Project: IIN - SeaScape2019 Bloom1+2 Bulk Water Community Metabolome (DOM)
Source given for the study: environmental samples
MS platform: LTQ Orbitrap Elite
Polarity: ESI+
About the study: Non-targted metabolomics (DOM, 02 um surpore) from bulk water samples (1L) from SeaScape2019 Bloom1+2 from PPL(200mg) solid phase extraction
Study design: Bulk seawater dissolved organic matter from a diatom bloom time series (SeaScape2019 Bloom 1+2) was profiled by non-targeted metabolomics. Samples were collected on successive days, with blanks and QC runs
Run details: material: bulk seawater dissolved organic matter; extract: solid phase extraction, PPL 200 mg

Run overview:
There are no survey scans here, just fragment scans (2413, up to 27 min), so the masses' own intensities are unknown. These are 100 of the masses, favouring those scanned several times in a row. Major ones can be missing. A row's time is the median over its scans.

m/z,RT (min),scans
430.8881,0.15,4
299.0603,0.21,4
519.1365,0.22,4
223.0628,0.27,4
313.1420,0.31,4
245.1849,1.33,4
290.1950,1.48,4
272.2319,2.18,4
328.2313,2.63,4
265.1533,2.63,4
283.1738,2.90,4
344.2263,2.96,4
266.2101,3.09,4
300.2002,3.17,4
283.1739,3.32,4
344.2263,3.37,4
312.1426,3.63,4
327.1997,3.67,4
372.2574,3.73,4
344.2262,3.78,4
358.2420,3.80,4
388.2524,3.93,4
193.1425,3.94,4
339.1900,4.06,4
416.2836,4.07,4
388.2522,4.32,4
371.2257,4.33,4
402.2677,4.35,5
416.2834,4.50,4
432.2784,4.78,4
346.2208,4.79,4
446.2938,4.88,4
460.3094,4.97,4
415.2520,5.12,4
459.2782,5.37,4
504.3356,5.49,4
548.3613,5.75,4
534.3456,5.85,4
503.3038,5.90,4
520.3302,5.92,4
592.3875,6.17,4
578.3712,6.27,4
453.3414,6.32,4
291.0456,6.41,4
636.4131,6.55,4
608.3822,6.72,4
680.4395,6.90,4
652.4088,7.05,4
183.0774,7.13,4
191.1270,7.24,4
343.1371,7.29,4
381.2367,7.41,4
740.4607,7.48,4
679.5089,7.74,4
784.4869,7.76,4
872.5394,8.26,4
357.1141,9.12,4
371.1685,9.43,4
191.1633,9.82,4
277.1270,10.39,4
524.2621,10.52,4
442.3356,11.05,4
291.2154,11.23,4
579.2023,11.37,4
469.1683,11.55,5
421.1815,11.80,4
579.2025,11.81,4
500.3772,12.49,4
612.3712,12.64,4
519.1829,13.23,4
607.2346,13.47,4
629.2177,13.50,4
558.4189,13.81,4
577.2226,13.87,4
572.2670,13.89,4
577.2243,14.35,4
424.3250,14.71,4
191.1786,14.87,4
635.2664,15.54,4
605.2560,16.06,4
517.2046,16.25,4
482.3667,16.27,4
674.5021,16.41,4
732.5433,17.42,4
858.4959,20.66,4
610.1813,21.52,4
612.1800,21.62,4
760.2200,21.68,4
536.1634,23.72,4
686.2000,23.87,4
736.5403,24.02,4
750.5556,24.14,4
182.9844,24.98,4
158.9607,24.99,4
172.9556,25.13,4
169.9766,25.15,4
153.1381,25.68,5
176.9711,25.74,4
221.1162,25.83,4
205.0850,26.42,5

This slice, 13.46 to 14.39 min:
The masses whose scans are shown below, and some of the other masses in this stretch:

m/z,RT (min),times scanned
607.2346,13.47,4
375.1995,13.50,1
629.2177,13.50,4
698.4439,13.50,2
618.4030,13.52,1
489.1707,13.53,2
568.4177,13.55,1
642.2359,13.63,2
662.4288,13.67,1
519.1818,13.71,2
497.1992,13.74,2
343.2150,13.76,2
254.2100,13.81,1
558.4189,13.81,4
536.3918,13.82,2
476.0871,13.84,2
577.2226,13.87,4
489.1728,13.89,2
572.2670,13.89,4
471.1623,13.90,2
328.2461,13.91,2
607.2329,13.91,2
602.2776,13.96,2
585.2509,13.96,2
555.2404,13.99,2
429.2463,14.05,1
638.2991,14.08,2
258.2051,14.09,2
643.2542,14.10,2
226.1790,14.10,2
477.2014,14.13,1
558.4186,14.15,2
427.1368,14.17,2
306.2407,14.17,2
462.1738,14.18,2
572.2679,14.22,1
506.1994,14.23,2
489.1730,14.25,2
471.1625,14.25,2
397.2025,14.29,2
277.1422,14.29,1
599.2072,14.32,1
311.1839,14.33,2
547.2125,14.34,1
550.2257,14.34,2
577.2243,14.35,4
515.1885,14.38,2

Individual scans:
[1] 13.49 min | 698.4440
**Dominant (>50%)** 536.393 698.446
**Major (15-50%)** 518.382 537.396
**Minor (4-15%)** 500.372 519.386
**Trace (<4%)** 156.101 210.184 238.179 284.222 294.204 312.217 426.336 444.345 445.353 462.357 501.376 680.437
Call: Fragment formulas: 536.393 C31H54NO6+, 518.382 C31H52NO5+, 500.372 C31H50NO4+, 444.345 C28H46NO3+, 312.217 C17H30NO4+, 238.179 C14H24NO2+. The ion is best explained as C37H64NO11+.

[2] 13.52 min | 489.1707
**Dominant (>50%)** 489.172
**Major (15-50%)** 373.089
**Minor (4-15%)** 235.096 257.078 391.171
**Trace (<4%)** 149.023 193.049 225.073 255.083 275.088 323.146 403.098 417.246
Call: Assigned ions: 391.171 C19H28NaO7+, 373.089 C17H18NaO8+, 275.088 C13H16NaO5+, 257.078 C13H14NaO4+, 255.083 C10H16NaO6+, 235.096 C13H15O4+. Likely formula C23H30O10 ([M+Na]+, ion C23H30NaO10+).

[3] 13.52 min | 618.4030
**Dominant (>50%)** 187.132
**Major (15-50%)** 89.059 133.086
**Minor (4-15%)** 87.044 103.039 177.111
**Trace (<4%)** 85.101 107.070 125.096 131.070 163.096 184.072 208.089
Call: Fragments: 187.132 C10H19O3+, 89.059 C4H9O2+. Likely formula C28H56O13 ([M+NH4]+, ion C28H60NO13+).
Structure candidates for C28H56O13 [M+NH4]+, most likely first: 0.16 O=C(CCCCCCCO)OCCOCCOCCOCCOCCOCCOCCOCCOCCOCCO (in silico) | 0.04 CCCCCC(O)CC(=O)OCCOCCOCCOCCOCCOCCOCCOCCOCCOCCO (in silico) | 0.80 not listed

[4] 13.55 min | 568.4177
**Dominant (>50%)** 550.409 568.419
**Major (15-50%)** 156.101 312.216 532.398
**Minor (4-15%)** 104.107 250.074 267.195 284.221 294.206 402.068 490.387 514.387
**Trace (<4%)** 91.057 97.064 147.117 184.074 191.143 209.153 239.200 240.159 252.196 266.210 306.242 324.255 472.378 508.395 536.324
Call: Fragment formulas: 550.409 C32H56NO6+, 532.398 C32H54NO5+. Best ion formula, uncertain: C32H58NO7+.

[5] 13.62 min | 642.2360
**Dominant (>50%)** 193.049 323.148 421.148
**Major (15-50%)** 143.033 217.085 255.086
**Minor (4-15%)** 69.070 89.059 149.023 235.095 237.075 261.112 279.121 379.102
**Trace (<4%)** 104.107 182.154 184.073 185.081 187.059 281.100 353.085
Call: Fragment formulas: 323.148 C17H23O6+, 193.049 C10H9O4+. Likely formula C29H36O15 ([M+NH4]+, ion C29H40NO15+).

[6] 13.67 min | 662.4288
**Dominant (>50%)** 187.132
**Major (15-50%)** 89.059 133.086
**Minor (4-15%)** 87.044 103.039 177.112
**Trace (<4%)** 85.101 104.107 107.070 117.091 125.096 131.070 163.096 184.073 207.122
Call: Fragment formulas: 187.132 C10H19O3+, 177.112 C8H17O4+, 133.086 C6H13O3+, 103.039 C4H7O3+, 89.059 C4H9O2+, 87.044 C4H7O2+. Likely formula C30H60O14 ([M+NH4]+, ion C30H64NO14+). Class: Fatty Acyls.
Structure candidates for C30H60O14 [M+NH4]+, most likely first: 0.16 O=C(CCCCCCCO)OCCOCCOCCOCCOCCOCCOCCOCCOCCOCCOCCO (in silico) | 0.84 not listed

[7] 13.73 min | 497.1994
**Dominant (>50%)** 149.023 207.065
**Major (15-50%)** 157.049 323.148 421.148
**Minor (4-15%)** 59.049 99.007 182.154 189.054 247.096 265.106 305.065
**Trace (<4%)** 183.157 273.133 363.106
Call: Assigned ions: 421.148 C21H25O9+, 323.148 C17H23O6+, 207.065 C11H11O4+, 157.049 C7H9O4+, 149.023 C8H5O3+, 99.007 C4H3O3+. Composition C24H33O11+; not identified further.

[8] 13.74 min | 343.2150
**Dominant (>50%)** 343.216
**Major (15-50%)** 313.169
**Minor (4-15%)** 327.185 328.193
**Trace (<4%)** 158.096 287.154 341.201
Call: Assigned ions: 327.185 C23H23N2+, 313.169 C22H21N2+. Composition C24H27N2+; not identified further.

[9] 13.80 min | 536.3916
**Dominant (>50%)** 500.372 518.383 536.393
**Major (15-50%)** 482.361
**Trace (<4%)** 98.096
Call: Assigned product ions: 518.383 C31H52NO5+, 500.372 C31H50NO4+, 482.361 C31H48NO3+. Composition C31H54NO6+; not identified further.

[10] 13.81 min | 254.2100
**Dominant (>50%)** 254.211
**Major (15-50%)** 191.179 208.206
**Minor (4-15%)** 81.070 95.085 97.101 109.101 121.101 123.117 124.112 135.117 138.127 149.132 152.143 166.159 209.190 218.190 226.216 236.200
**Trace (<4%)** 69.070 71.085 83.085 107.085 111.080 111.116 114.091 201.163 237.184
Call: Peaks explained: 226.216 C14H28NO+, 208.206 C14H26N+, 191.179 C14H23+, 152.143 C10H18N+. Composition C15H28NO2+; not identified further.

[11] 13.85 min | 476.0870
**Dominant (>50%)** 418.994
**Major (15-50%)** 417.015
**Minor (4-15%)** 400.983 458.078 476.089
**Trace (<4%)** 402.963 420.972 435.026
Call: Neutral losses: H2O to 458.078, C3H9N to 417.015. No confident formula. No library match.

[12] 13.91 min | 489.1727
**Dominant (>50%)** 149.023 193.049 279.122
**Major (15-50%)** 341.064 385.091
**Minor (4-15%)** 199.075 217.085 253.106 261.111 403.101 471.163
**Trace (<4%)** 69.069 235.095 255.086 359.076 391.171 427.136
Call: Assigned product ions: 279.122 C15H19O5+, 193.049 C10H9O4+. Composition C25H29O10+; not identified further.

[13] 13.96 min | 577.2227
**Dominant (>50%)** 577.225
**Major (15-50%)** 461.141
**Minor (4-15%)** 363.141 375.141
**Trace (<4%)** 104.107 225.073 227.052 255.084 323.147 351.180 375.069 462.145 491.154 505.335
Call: Peaks explained: 461.141 C21H26NaO10+, 375.141 C18H24NaO7+, 363.141 C17H24NaO7+, 323.147 C17H23O6+. Likely formula C27H38O12 ([M+Na]+, ion C27H38NaO12+).

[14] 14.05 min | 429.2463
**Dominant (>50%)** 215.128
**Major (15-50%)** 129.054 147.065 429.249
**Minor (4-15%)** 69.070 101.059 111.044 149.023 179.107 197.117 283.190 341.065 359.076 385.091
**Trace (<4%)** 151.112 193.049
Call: Assigned product ions: 215.128 C11H19O4+, 197.117 C11H17O3+, 147.065 C6H11O4+, 129.054 C6H9O3+. Composition C22H37O8+; not identified further.

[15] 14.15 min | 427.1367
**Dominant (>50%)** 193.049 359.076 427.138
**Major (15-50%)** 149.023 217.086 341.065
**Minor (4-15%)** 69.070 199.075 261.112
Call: Assigned product ions: 359.076 C18H15O8+, 217.086 C13H13O3+, 193.049 C10H9O4+, 149.023 C8H5O3+. Likely formula C23H22O8 ([M+H]+, ion C23H23O8+).

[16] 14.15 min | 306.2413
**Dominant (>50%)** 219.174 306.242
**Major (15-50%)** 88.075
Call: Peaks explained: 219.174 C15H23O+, 88.075 C4H10NO+. Composition C19H32NO2+; not identified further.

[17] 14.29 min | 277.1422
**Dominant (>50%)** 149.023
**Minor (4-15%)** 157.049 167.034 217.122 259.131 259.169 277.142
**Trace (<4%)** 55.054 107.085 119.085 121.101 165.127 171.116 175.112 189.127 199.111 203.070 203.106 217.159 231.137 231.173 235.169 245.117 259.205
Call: Peaks explained: 217.122 C14H17O2+, 167.034 C8H7O4+, 157.049 C7H9O4+, 149.023 C8H5O3+. Composition C16H21O4+; not identified further.

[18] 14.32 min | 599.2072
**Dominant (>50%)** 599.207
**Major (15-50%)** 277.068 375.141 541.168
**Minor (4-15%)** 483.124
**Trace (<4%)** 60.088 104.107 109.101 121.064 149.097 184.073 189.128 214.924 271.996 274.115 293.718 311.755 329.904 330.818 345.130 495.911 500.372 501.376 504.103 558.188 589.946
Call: Assigned ions: 483.124 C23H24NaO10+, 375.141 C18H24NaO7+, 345.130 C17H22NaO6+, 277.068 C12H14NaO6+. Likely formula C29H36O12 ([M+Na]+, ion C29H36NaO12+).

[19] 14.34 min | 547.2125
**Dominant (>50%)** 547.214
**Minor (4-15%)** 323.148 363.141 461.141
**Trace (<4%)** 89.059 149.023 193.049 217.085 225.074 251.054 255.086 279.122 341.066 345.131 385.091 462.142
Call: Peaks explained: 461.141 C21H26NaO10+, 363.141 C17H24NaO7+, 345.131 C17H22NaO6+, 323.148 C17H23O6+. Likely formula C26H36O11 ([M+Na]+, ion C26H36NaO11+).

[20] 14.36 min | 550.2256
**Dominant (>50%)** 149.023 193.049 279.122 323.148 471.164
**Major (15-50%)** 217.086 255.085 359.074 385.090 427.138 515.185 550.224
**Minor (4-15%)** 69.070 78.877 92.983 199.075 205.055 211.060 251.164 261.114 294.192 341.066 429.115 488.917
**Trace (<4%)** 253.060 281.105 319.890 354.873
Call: Assigned ions: 471.164 C25H27O9+, 279.122 C15H19O5+, 193.049 C10H9O4+, 149.023 C8H5O3+. Likely formula C27H32O11 ([M+NH4]+, ion C27H36NO11+).

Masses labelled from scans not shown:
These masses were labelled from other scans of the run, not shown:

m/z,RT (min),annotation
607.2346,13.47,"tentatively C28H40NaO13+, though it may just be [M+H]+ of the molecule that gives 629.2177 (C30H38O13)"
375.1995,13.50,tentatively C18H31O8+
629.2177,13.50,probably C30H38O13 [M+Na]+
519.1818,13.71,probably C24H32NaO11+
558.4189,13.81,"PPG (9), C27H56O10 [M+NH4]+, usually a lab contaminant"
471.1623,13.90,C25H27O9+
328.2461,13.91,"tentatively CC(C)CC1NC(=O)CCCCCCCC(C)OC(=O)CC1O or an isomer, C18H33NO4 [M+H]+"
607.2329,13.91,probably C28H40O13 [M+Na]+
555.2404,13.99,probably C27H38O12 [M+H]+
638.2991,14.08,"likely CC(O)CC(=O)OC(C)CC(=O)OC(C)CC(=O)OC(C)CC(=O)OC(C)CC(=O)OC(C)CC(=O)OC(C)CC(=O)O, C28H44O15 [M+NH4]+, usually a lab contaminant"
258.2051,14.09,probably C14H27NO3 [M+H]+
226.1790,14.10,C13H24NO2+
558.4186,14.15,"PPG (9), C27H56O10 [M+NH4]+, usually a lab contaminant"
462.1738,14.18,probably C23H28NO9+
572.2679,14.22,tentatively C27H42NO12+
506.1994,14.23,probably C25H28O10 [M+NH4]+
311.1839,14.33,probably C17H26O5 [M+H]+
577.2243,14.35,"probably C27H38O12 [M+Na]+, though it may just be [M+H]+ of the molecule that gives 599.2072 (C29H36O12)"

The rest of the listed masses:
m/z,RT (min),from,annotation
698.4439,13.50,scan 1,C37H64NO11+
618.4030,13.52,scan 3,probably C28H56O13 [M+NH4]+
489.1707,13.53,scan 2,probably C23H30O10 [M+Na]+
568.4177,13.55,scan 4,tentatively C32H58NO7+
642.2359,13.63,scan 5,probably C29H36O15 [M+NH4]+
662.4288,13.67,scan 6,probably C30H60O14 [M+NH4]+
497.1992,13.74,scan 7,C24H33O11+
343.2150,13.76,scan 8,C24H27N2+
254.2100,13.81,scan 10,C15H28NO2+
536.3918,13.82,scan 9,C31H54NO6+
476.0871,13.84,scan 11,unlabelled
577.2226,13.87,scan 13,probably C27H38O12 [M+Na]+
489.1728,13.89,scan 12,C25H29O10+
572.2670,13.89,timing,probably [M+NH4]+ of the molecule that gives 577.2226 (C27H38O12)
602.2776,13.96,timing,probably [M+NH4]+ of the molecule that gives 607.2329 (C28H40O13)
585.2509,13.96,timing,probably [M+H]+ of the molecule that gives 607.2329 (C28H40O13)
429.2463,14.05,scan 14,C22H37O8+
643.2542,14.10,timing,"probably [M+Na]+ of the molecule that gives 638.2991 (C28H44O15), usually a lab contaminant"
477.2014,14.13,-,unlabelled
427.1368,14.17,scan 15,probably C23H22O8 [M+H]+
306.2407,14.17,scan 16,C19H32NO2+
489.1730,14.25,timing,probably [M+H]+ of the molecule that gives 506.1994 (C25H28O10)
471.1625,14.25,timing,probably [M+H-H2O]+ of the molecule that gives 506.1994 (C25H28O10)
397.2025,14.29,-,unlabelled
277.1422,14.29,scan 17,C16H21O4+
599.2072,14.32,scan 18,probably C29H36O12 [M+Na]+
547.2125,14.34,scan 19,probably C26H36O11 [M+Na]+
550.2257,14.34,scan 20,probably C27H32O11 [M+NH4]+
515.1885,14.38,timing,probably [M+H-H2O]+ of the molecule that gives 550.2257 (C27H32O11)

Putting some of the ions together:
- At 13.87 min, 2 masses probably come from one molecule, C27H38O12: 577.2226 [M+Na]+ and 572.2670 [M+NH4]+.
- At 13.91 min, 3 masses probably come from one molecule, C28H40O13: 607.2329 [M+Na]+, 585.2509 [M+H]+ and 602.2776 [M+NH4]+.
- At 14.08 min, 2 masses probably come from one molecule, likely CC(O)CC(=O)OC(C)CC(=O)OC(C)CC(=O)OC(C)CC(=O)OC(C)CC(=O)OC(C)CC(=O)OC(C)CC(=O)O (C28H44O15), usually a lab contaminant: 638.2991 [M+NH4]+ and 643.2542 [M+Na]+.
- At 14.23 min, 3 masses probably come from one molecule, C25H28O10: 506.1994 [M+NH4]+, 489.1730 [M+H]+ and 471.1625 [M+H-H2O]+.
- At 14.34 min, 2 masses probably come from one molecule, C27H32O11: 550.2257 [M+NH4]+ and 515.1885 [M+H-H2O]+.